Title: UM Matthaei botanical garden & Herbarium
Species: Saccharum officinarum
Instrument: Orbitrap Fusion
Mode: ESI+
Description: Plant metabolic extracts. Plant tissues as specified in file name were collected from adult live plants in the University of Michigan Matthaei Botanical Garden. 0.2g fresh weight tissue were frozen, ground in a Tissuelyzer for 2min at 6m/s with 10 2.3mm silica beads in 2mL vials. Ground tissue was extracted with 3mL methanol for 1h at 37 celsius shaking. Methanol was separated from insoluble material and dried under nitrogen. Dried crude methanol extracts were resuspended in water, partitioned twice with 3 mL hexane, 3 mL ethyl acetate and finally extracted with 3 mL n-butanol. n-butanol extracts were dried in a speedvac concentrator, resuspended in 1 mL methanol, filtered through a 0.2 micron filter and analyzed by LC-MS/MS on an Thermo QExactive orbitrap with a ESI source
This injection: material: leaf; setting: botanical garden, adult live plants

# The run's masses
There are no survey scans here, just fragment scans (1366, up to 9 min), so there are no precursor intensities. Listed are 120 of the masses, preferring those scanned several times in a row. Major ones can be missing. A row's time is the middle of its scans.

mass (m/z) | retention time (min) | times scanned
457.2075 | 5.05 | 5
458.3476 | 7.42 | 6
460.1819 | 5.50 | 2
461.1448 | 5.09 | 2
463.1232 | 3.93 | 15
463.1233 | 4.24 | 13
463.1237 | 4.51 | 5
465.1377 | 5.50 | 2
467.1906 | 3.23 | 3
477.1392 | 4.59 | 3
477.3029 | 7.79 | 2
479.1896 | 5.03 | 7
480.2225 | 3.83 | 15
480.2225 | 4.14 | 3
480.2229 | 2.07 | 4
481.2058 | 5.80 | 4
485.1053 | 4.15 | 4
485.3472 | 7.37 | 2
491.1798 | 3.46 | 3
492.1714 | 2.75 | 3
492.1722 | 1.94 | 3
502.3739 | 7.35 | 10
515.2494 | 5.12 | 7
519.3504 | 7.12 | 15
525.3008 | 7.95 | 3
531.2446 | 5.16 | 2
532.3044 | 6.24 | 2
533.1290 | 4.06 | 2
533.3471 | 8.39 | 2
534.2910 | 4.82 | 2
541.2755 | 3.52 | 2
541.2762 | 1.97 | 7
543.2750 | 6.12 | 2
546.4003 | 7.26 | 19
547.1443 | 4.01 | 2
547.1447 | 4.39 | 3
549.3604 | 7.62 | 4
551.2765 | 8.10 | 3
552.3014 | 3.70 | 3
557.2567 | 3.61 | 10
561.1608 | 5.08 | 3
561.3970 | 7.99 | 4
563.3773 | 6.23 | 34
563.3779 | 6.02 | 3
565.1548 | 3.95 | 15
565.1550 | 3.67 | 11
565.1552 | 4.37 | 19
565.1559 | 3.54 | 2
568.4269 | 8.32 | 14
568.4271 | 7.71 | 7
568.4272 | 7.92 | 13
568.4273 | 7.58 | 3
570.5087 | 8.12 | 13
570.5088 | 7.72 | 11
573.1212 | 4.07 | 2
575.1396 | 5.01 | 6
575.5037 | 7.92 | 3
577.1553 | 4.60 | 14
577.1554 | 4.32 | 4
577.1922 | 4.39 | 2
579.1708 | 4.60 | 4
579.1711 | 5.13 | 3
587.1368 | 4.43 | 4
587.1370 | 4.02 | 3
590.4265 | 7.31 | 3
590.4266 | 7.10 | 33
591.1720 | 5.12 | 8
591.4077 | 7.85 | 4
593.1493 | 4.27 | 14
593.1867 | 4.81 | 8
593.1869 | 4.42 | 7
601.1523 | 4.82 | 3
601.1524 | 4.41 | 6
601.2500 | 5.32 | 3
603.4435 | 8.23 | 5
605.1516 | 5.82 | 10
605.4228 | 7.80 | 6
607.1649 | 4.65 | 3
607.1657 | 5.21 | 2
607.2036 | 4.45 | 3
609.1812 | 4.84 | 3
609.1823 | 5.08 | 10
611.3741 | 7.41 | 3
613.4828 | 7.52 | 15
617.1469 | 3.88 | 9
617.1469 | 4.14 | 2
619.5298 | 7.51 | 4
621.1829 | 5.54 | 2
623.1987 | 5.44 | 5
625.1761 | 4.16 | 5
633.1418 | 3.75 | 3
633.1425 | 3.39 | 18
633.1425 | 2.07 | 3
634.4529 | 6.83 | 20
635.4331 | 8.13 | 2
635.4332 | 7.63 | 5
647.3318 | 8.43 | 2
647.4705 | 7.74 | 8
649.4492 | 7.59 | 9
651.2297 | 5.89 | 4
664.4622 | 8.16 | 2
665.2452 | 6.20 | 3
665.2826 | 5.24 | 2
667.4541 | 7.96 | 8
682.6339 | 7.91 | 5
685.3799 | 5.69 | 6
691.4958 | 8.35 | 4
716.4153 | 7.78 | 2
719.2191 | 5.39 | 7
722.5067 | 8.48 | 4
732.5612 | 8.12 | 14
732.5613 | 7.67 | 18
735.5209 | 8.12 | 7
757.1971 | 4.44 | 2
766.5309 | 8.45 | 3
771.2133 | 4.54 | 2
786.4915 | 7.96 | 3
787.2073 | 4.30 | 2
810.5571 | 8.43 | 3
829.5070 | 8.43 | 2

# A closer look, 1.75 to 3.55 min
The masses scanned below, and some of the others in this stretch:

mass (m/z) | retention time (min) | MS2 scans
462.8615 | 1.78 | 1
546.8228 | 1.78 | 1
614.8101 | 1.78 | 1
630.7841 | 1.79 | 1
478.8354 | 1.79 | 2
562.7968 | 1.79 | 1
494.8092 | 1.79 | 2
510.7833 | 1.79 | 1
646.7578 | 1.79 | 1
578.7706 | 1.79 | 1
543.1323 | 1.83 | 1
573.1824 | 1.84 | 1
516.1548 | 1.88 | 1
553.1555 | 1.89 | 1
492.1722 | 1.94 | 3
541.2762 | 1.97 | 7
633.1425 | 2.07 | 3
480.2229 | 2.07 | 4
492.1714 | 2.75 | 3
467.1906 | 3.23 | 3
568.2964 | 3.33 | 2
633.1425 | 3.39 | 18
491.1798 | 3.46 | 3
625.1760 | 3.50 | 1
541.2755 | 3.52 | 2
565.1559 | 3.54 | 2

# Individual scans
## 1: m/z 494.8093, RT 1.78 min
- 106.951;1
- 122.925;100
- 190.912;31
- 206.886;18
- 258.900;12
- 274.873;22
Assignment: Reads as inorganic or metal-containing ion. Confidence 0.80.

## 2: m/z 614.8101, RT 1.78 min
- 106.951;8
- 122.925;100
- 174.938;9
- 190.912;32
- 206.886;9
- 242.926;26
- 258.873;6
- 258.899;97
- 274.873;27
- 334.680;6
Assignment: Reads as inorganic or metal-containing ion. Confidence 0.80.

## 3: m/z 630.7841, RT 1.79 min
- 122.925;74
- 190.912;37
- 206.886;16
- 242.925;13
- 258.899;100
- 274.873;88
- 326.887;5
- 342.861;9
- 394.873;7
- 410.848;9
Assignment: Reads as inorganic or metal-containing ion. Confidence 0.80.

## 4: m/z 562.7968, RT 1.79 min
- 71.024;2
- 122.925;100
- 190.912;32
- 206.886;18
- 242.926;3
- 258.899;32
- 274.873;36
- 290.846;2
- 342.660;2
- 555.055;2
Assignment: Reads as inorganic or metal-containing ion. Confidence 0.80.

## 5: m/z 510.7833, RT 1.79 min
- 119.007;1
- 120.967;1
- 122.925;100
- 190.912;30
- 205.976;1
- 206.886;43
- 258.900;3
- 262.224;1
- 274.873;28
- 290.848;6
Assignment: Reads as inorganic or metal-containing ion. Confidence 0.80.

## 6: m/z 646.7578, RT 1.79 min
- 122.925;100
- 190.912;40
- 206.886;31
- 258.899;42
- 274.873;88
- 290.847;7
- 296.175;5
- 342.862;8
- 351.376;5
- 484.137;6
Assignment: Reads as inorganic or metal-containing ion. Confidence 0.80.

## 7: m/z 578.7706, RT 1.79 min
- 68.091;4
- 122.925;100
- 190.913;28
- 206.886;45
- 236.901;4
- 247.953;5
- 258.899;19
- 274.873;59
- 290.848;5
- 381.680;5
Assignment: Reads as inorganic or metal-containing ion. Confidence 0.80.

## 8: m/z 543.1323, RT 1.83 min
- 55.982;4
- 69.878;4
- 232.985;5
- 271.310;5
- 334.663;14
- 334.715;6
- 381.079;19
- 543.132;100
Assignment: Ion formula C21H28NaO15+; adduct and structure open. This scan alone may not settle the call.

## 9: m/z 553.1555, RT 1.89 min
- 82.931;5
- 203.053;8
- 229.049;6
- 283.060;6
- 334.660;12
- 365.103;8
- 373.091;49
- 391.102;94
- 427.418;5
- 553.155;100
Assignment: Best ion formula, uncertain: C25H29O14+. This scan alone may not settle the call. Confidence 0.70.
Assigned peaks:
- 229.049 C13H9O4+
- 283.060 C16H11O5+
- 373.091 C19H17O8+ loss of C6H12O6
- 391.102 C19H19O9+ loss of C6H10O5
- 553.155 C25H29O14+ precursor
Ranked candidates for C25H28O14 [M+H]+:
- 6-Hydroxymyricetin 3,6,3',5'-tetramethyl ether 7-glucoside, COc1cc(-c2oc3cc(OC4OC(CO)C(O)C(O)C4O)c(OC)c(O)c3c(=O)c2OC)cc(OC)c1O, p=0.12
- COc1cc(OC2OC(CO)C(O)C(O)C2O)c2c(c1)OC1C(O)Oc3cc(OC)c(OC)cc3C1(O)C2=O, p=0.09
- not listed, p=0.79

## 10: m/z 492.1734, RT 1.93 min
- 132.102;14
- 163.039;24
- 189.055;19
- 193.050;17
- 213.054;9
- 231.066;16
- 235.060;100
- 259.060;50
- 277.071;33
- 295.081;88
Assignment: C20H30NO13+; most likely C20H26O13 as [M+NH4]+. No structure assigned. Confidence 0.99.
Assigned peaks:
- 163.039 C9H7O3+
- 189.055 C11H9O3+
- 193.050 C10H9O4+
- 213.054 C13H9O3+
- 231.066 C13H11O4+
- 235.060 C12H11O5+
- 259.060 C14H11O5+
- 295.081 C14H15O7+ loss of C6H15NO6

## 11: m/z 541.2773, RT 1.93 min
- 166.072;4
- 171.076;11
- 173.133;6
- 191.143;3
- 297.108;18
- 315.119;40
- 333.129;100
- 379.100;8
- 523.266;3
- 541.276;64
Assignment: Fragments with one fitting formula: 173.133 C13H17+, 171.076 C7H11N2O3+. Tentative formulas, best first: C27H37N6O6+, score 0.13; C26H41N2O10+, score 0.10. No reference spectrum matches.

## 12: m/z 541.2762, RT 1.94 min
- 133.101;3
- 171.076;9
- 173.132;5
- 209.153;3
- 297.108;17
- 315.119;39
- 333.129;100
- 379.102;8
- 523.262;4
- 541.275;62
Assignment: Best ion formula, uncertain: C26H41N2O10+. This ion alone may not settle the call. Confidence 0.57.
Assigned peaks:
- 171.076 C7H11N2O3+
- 173.132 C13H17+
- 297.108 C13H17N2O6+
- 315.119 C13H19N2O7+
- 333.129 C13H21N2O8+
- 541.275 C26H41N2O10+ precursor

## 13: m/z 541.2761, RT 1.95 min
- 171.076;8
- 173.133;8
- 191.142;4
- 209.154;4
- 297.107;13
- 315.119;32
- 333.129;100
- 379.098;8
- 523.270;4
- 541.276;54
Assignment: Best ion formula, uncertain: C26H41N2O10+. This ion alone may not settle the call. Confidence 0.61.
Assigned peaks:
- 171.076 C7H11N2O3+
- 173.133 C13H17+
- 209.154 C13H21O2+
- 297.107 C13H17N2O6+
- 315.119 C13H19N2O7+
- 333.129 C13H21N2O8+
- 541.276 C26H41N2O10+ precursor

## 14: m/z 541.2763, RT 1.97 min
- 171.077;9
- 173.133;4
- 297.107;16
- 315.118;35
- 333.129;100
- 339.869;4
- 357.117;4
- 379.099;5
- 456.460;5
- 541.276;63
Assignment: Best ion formula, uncertain: C26H41N2O10+. This ion alone may not settle the call. Confidence 0.51.
Assigned peaks:
- 171.077 C7H11N2O3+
- 173.133 C13H17+
- 297.107 C13H17N2O6+
- 315.118 C13H19N2O7+
- 333.129 C13H21N2O8+
- 541.276 C26H41N2O10+ precursor

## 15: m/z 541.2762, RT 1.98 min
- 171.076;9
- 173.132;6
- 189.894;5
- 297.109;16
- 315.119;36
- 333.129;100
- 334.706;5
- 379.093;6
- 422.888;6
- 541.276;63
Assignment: Best ion formula, uncertain: C26H41N2O10+. This ion alone may not settle the call. Confidence 0.51.
Assigned peaks:
- 171.076 C7H11N2O3+
- 173.132 C13H17+
- 297.109 C13H17N2O6+
- 315.119 C13H19N2O7+
- 333.129 C13H21N2O8+
- 541.276 C26H41N2O10+ precursor

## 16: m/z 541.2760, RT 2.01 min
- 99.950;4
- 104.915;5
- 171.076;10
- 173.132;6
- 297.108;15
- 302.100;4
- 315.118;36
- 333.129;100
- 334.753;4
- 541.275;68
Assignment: Fragments with one fitting formula: 173.132 C13H17+, 171.076 C7H11N2O3+. Tentative formulas, best first: C26H41N2O10+, score 0.27. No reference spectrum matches.

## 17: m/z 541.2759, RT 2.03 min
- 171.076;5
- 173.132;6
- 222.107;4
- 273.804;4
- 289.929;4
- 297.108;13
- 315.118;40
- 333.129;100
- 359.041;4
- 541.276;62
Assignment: Best ion formula, uncertain: C26H41N2O10+. This ion alone may not settle the call. Confidence 0.52.
Assigned peaks:
- 171.076 C7H11N2O3+
- 173.132 C13H17+
- 297.108 C13H17N2O6+
- 315.118 C13H19N2O7+
- 333.129 C13H21N2O8+
- 541.276 C26H41N2O10+ precursor

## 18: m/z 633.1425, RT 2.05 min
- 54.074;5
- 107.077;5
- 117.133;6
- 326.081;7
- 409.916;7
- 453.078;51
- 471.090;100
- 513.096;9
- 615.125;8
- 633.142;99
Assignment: [M+Na]+ of C27H30O16; a weak lead is Lutonarin, O=c1cc(-c2ccc(O)c(O)c2)oc2cc(OC3OC(CO)C(O)C(O)C3O)c(C3OC(CO)C(O)C(O)C3O)c(O)c12 or something close to it. Confidence 0.52. Likely class: Flavonoids.
Assigned peaks:
- 453.078 C21H18NaO10+ loss of C6H12O6
- 471.090 C21H20NaO11+ loss of C6H10O5
- 633.142 C27H30NaO16+ precursor
Ranked candidates for C27H30O16 [M+Na]+:
- Lutonarin, O=c1cc(-c2ccc(O)c(O)c2)oc2cc(OC3OC(CO)C(O)C(O)C3O)c(C3OC(CO)C(O)C(O)C3O)c(O)c12, p=0.19
- Meloside L, O=c1cc(-c2ccc(O)c(O)c2)oc2cc(O)c(C3OC(CO)C(O)C(O)C3OC3OC(CO)C(O)C(O)C3O)c(O)c12, p=0.06
- 2''-O-Galactopyranosylorientin, O=c1cc(-c2ccc(O)c(O)c2)oc2c(C3OC(CO)C(O)C(O)C3OC3OC(CO)C(O)C(O)C3O)c(O)cc(O)c12, p=0.04
- not listed, p=0.71

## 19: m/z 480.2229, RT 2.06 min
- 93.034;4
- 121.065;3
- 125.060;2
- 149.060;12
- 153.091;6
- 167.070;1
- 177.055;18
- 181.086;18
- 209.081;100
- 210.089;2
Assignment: C24H34NO9+; most likely C24H30O9 as [M+NH4]+. No structure assigned. Confidence 0.96.
Assigned peaks:
- 149.060 C9H9O2+
- 153.091 C9H13O2+
- 177.055 C10H9O3+
- 181.086 C10H13O3+
- 209.081 C11H13O4+

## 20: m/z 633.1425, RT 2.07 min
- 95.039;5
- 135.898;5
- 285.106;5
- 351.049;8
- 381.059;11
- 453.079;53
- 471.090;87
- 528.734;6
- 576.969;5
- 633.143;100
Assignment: [M+Na]+ of C27H30O16; a weak lead is Lutonarin, O=c1cc(-c2ccc(O)c(O)c2)oc2cc(OC3OC(CO)C(O)C(O)C3O)c(C3OC(CO)C(O)C(O)C3O)c(O)c12 or something close to it. Confidence 0.52.
Assigned peaks:
- 453.079 C21H18NaO10+ loss of C6H12O6
- 471.090 C21H20NaO11+ loss of C6H10O5
- 633.143 C27H30NaO16+ precursor
Ranked candidates for C27H30O16 [M+Na]+:
- Lutonarin, O=c1cc(-c2ccc(O)c(O)c2)oc2cc(OC3OC(CO)C(O)C(O)C3O)c(C3OC(CO)C(O)C(O)C3O)c(O)c12, p=0.19
- Meloside L, O=c1cc(-c2ccc(O)c(O)c2)oc2cc(O)c(C3OC(CO)C(O)C(O)C3OC3OC(CO)C(O)C(O)C3O)c(O)c12, p=0.06
- 2''-O-Galactopyranosylorientin, O=c1cc(-c2ccc(O)c(O)c2)oc2c(C3OC(CO)C(O)C(O)C3OC3OC(CO)C(O)C(O)C3O)c(O)cc(O)c12, p=0.04
- not listed, p=0.71

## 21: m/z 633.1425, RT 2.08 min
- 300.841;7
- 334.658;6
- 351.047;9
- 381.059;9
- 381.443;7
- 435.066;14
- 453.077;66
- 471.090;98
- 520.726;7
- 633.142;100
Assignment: [M+Na]+ of C27H30O16; a weak lead is O=c1cc(-c2ccc(O)c(OC3OC(CO)C(O)C(O)C3O)c2)oc2cc(O)c(C3OC(CO)C(O)C(O)C3O)c(O)c12 or something close to it. This ion alone may not settle the call. Confidence 0.51.
Assigned peaks:
- 351.047 C17H12NaO7+
- 381.059 C18H14NaO8+
- 471.090 C21H20NaO11+ loss of C6H10O5
- 633.142 C27H30NaO16+ precursor

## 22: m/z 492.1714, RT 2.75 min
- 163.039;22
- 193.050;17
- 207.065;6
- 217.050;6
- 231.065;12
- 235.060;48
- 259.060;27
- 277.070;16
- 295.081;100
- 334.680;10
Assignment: C20H30NO13+; most likely C20H26O13 as [M+NH4]+. No structure assigned. Confidence 0.98.
Assigned peaks:
- 163.039 C9H7O3+
- 193.050 C10H9O4+
- 207.065 C11H11O4+
- 217.050 C12H9O4+
- 231.065 C13H11O4+
- 235.060 C12H11O5+
- 259.060 C14H11O5+
- 295.081 C14H15O7+ loss of C6H15NO6

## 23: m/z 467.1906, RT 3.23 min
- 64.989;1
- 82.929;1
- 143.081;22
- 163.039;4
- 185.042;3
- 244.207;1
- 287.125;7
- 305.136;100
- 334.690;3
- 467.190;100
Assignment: C21H32NaO10+; most likely C21H32O10 as [M+Na]+. No structure assigned. Confidence 0.94.
Assigned peaks:
- 287.125 C15H20NaO4+ loss of C6H12O6
- 305.136 C15H22NaO5+ loss of C6H10O5
- 467.190 C21H32NaO10+ precursor

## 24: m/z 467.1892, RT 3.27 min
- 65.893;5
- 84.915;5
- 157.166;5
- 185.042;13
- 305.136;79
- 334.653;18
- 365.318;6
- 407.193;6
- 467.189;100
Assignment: C21H32NaO10+; most likely C21H32O10 as [M+Na]+. No structure assigned. Confidence 0.75.
Assigned peaks:
- 185.042 C6H10NaO5+
- 305.136 C15H22NaO5+ loss of C6H10O5
- 407.193 C18H31O10+ loss of C3HNa
- 467.189 C21H32NaO10+ precursor
Ranked candidates for C21H32O10 [M+Na]+:
- CC(C=CC1(C)OCC2CC(O)CC1(C)O2)=CC(=O)OC1OC(CO)C(O)C(O)C1O, p=0.42
- CC(C=CC1(O)C2(C)COC1(C)CC(O)C2)=CC(=O)OC1OC(CO)C(O)C(O)C1O, p=0.03
- not listed, p=0.55

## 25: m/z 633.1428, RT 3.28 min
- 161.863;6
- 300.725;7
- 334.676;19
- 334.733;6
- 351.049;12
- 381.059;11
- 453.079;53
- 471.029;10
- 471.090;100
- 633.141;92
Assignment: [M+Na]+ of C27H30O16; a weak lead is Lutonarin, O=c1cc(-c2ccc(O)c(O)c2)oc2cc(OC3OC(CO)C(O)C(O)C3O)c(C3OC(CO)C(O)C(O)C3O)c(O)c12 or something close to it. Confidence 0.52.
Assigned peaks:
- 453.079 C21H18NaO10+ loss of C6H12O6
- 471.090 C21H20NaO11+ loss of C6H10O5
- 633.141 C27H30NaO16+ precursor
Ranked candidates for C27H30O16 [M+Na]+:
- Lutonarin, O=c1cc(-c2ccc(O)c(O)c2)oc2cc(OC3OC(CO)C(O)C(O)C3O)c(C3OC(CO)C(O)C(O)C3O)c(O)c12, p=0.19
- Meloside L, O=c1cc(-c2ccc(O)c(O)c2)oc2cc(O)c(C3OC(CO)C(O)C(O)C3OC3OC(CO)C(O)C(O)C3O)c(O)c12, p=0.06
- 2''-O-Galactopyranosylorientin, O=c1cc(-c2ccc(O)c(O)c2)oc2c(C3OC(CO)C(O)C(O)C3OC3OC(CO)C(O)C(O)C3O)c(O)cc(O)c12, p=0.04
- not listed, p=0.71

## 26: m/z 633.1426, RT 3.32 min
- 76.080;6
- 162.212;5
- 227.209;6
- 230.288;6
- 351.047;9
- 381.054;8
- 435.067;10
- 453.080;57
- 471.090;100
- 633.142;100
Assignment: [M+Na]+ of C27H30O16; a weak lead is Lutonarin, O=c1cc(-c2ccc(O)c(O)c2)oc2cc(OC3OC(CO)C(O)C(O)C3O)c(C3OC(CO)C(O)C(O)C3O)c(O)c12 or something close to it. Confidence 0.52.
Assigned peaks:
- 351.047 C17H12NaO7+
- 435.067 C21H16NaO9+ loss of C6H14O7
- 453.080 C21H18NaO10+ loss of C6H12O6
- 471.090 C21H20NaO11+ loss of C6H10O5
- 633.142 C27H30NaO16+ precursor
Ranked candidates for C27H30O16 [M+Na]+:
- Lutonarin, O=c1cc(-c2ccc(O)c(O)c2)oc2cc(OC3OC(CO)C(O)C(O)C3O)c(C3OC(CO)C(O)C(O)C3O)c(O)c12, p=0.20
- Meloside L, O=c1cc(-c2ccc(O)c(O)c2)oc2cc(O)c(C3OC(CO)C(O)C(O)C3OC3OC(CO)C(O)C(O)C3O)c(O)c12, p=0.06
- 2''-O-Galactopyranosylorientin, O=c1cc(-c2ccc(O)c(O)c2)oc2c(C3OC(CO)C(O)C(O)C3OC3OC(CO)C(O)C(O)C3O)c(O)cc(O)c12, p=0.04
- not listed, p=0.70

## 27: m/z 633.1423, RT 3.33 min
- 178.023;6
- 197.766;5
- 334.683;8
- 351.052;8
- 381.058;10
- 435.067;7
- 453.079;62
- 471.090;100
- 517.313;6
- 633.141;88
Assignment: [M+Na]+ of C27H30O16; a weak lead is Lutonarin, O=c1cc(-c2ccc(O)c(O)c2)oc2cc(OC3OC(CO)C(O)C(O)C3O)c(C3OC(CO)C(O)C(O)C3O)c(O)c12 or something close to it. Confidence 0.52.
Assigned peaks:
- 381.058 C18H14NaO8+
- 435.067 C21H16NaO9+ loss of C6H14O7
- 453.079 C21H18NaO10+ loss of C6H12O6
- 471.090 C21H20NaO11+ loss of C6H10O5
- 633.141 C27H30NaO16+ precursor
Ranked candidates for C27H30O16 [M+Na]+:
- Lutonarin, O=c1cc(-c2ccc(O)c(O)c2)oc2cc(OC3OC(CO)C(O)C(O)C3O)c(C3OC(CO)C(O)C(O)C3O)c(O)c12, p=0.20
- Meloside L, O=c1cc(-c2ccc(O)c(O)c2)oc2cc(O)c(C3OC(CO)C(O)C(O)C3OC3OC(CO)C(O)C(O)C3O)c(O)c12, p=0.06
- 2''-O-Galactopyranosylorientin, O=c1cc(-c2ccc(O)c(O)c2)oc2c(C3OC(CO)C(O)C(O)C3OC3OC(CO)C(O)C(O)C3O)c(O)cc(O)c12, p=0.04
- not listed, p=0.70

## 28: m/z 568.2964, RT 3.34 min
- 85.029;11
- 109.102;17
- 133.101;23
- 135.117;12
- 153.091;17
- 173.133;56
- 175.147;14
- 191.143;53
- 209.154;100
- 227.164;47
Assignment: C25H46NO13+; most likely C25H42O13 as [M+NH4]+. No structure assigned. Confidence 0.99.
Assigned peaks:
- 85.029 C4H5O2+
- 109.102 C8H13+
- 133.101 C10H13+
- 135.117 C10H15+
- 153.091 C9H13O2+
- 173.133 C13H17+
- 175.147 C13H19+
- 191.143 C13H19O+
- 209.154 C13H21O2+
- 227.164 C13H23O3+

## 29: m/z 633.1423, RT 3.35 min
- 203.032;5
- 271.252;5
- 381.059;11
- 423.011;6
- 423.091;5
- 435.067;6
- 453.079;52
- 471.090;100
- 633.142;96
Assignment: [M+Na]+ of C27H30O16; a weak lead is Lutonarin, O=c1cc(-c2ccc(O)c(O)c2)oc2cc(OC3OC(CO)C(O)C(O)C3O)c(C3OC(CO)C(O)C(O)C3O)c(O)c12 or something close to it. Confidence 0.52. Likely class: Flavonoids.
Assigned peaks:
- 203.032 C9H8NaO4+
- 381.059 C18H14NaO8+
- 435.067 C21H16NaO9+ loss of C6H14O7
- 453.079 C21H18NaO10+ loss of C6H12O6
- 471.090 C21H20NaO11+ loss of C6H10O5
- 633.142 C27H30NaO16+ precursor
Ranked candidates for C27H30O16 [M+Na]+:
- Lutonarin, O=c1cc(-c2ccc(O)c(O)c2)oc2cc(OC3OC(CO)C(O)C(O)C3O)c(C3OC(CO)C(O)C(O)C3O)c(O)c12, p=0.19
- Meloside L, O=c1cc(-c2ccc(O)c(O)c2)oc2cc(O)c(C3OC(CO)C(O)C(O)C3OC3OC(CO)C(O)C(O)C3O)c(O)c12, p=0.06
- 2''-O-Galactopyranosylorientin, O=c1cc(-c2ccc(O)c(O)c2)oc2c(C3OC(CO)C(O)C(O)C3OC3OC(CO)C(O)C(O)C3O)c(O)cc(O)c12, p=0.04
- not listed, p=0.71

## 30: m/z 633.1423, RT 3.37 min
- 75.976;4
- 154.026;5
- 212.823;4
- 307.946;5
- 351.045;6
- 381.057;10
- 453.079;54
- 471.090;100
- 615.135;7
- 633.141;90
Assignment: [M+Na]+ of C27H30O16; a weak lead is Lutonarin, O=c1cc(-c2ccc(O)c(O)c2)oc2cc(OC3OC(CO)C(O)C(O)C3O)c(C3OC(CO)C(O)C(O)C3O)c(O)c12 or something close to it. Confidence 0.52.
Assigned peaks:
- 381.057 C18H14NaO8+
- 453.079 C21H18NaO10+ loss of C6H12O6
- 471.090 C21H20NaO11+ loss of C6H10O5
- 615.135 C27H28NaO15+ loss of H2O
- 633.141 C27H30NaO16+ precursor
Ranked candidates for C27H30O16 [M+Na]+:
- Lutonarin, O=c1cc(-c2ccc(O)c(O)c2)oc2cc(OC3OC(CO)C(O)C(O)C3O)c(C3OC(CO)C(O)C(O)C3O)c(O)c12, p=0.19
- Meloside L, O=c1cc(-c2ccc(O)c(O)c2)oc2cc(O)c(C3OC(CO)C(O)C(O)C3OC3OC(CO)C(O)C(O)C3O)c(O)c12, p=0.06
- 2''-O-Galactopyranosylorientin, O=c1cc(-c2ccc(O)c(O)c2)oc2c(C3OC(CO)C(O)C(O)C3OC3OC(CO)C(O)C(O)C3O)c(O)cc(O)c12, p=0.04
- not listed, p=0.71

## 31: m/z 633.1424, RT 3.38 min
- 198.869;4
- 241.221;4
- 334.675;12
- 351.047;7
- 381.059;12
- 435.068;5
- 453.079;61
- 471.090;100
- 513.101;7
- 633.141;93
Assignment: [M+Na]+ of C27H30O16; a weak lead is Lutonarin, O=c1cc(-c2ccc(O)c(O)c2)oc2cc(OC3OC(CO)C(O)C(O)C3O)c(C3OC(CO)C(O)C(O)C3O)c(O)c12 or something close to it. Confidence 0.53. Likely class: Flavonoids.
Assigned peaks:
- 351.047 C17H12NaO7+
- 381.059 C18H14NaO8+
- 435.068 C21H16NaO9+ loss of C6H14O7
- 453.079 C21H18NaO10+ loss of C6H12O6
- 471.090 C21H20NaO11+ loss of C6H10O5
- 633.141 C27H30NaO16+ precursor
Ranked candidates for C27H30O16 [M+Na]+:
- Lutonarin, O=c1cc(-c2ccc(O)c(O)c2)oc2cc(OC3OC(CO)C(O)C(O)C3O)c(C3OC(CO)C(O)C(O)C3O)c(O)c12, p=0.20
- Meloside L, O=c1cc(-c2ccc(O)c(O)c2)oc2cc(O)c(C3OC(CO)C(O)C(O)C3OC3OC(CO)C(O)C(O)C3O)c(O)c12, p=0.06
- 2''-O-Galactopyranosylorientin, O=c1cc(-c2ccc(O)c(O)c2)oc2c(C3OC(CO)C(O)C(O)C3OC3OC(CO)C(O)C(O)C3O)c(O)cc(O)c12, p=0.04
- not listed, p=0.70

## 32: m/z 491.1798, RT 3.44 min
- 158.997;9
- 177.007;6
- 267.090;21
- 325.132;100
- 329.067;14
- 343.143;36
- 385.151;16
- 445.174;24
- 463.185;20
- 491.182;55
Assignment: Neutral losses: CO to 463.185, CH2O2 to 445.174. No formula scored well. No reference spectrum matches.

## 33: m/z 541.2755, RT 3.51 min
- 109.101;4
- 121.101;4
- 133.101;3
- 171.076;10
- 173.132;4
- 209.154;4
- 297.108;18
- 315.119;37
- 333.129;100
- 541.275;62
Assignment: Tentative formulas, best first: C26H41N2O10+, score 0.70. Under C26H41N2O10+: assigned ions: 333.129 C13H21N2O8+, 315.119 C13H19N2O7+, 297.108 C13H17N2O6+, 171.076 C7H11N2O3+, 109.101 C8H13+. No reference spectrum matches.

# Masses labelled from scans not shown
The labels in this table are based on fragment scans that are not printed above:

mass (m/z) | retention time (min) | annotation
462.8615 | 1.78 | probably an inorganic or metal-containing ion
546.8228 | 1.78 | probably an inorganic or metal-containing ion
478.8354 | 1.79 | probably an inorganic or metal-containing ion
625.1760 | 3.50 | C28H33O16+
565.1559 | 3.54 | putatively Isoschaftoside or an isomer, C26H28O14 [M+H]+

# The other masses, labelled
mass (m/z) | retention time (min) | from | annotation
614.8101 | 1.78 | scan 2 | probably an inorganic or metal-containing ion
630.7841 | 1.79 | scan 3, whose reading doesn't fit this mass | unlabelled
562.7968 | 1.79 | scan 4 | probably an inorganic or metal-containing ion
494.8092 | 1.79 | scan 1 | probably an inorganic or metal-containing ion
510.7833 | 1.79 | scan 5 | probably an inorganic or metal-containing ion
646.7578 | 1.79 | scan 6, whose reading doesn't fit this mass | unlabelled
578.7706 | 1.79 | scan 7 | probably an inorganic or metal-containing ion
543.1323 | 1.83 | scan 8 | probably C21H28NaO15+
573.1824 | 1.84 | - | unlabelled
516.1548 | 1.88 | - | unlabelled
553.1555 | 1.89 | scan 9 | tentatively C25H29O14+
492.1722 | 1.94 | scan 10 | probably C20H26O13 [M+NH4]+
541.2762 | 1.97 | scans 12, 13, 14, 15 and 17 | tentatively C26H41N2O10+
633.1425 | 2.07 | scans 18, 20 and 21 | tentatively Lutonarin or an isomer, C27H30O16 [M+Na]+
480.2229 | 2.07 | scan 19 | probably C24H30O9 [M+NH4]+
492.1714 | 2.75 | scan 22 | probably C20H26O13 [M+NH4]+
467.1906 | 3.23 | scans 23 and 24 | probably C21H32O10 [M+Na]+
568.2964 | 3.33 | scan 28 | probably C25H42O13 [M+NH4]+
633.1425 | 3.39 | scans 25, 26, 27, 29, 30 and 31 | tentatively Lutonarin or an isomer, C27H30O16 [M+Na]+
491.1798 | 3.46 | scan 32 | unlabelled
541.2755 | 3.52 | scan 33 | unlabelled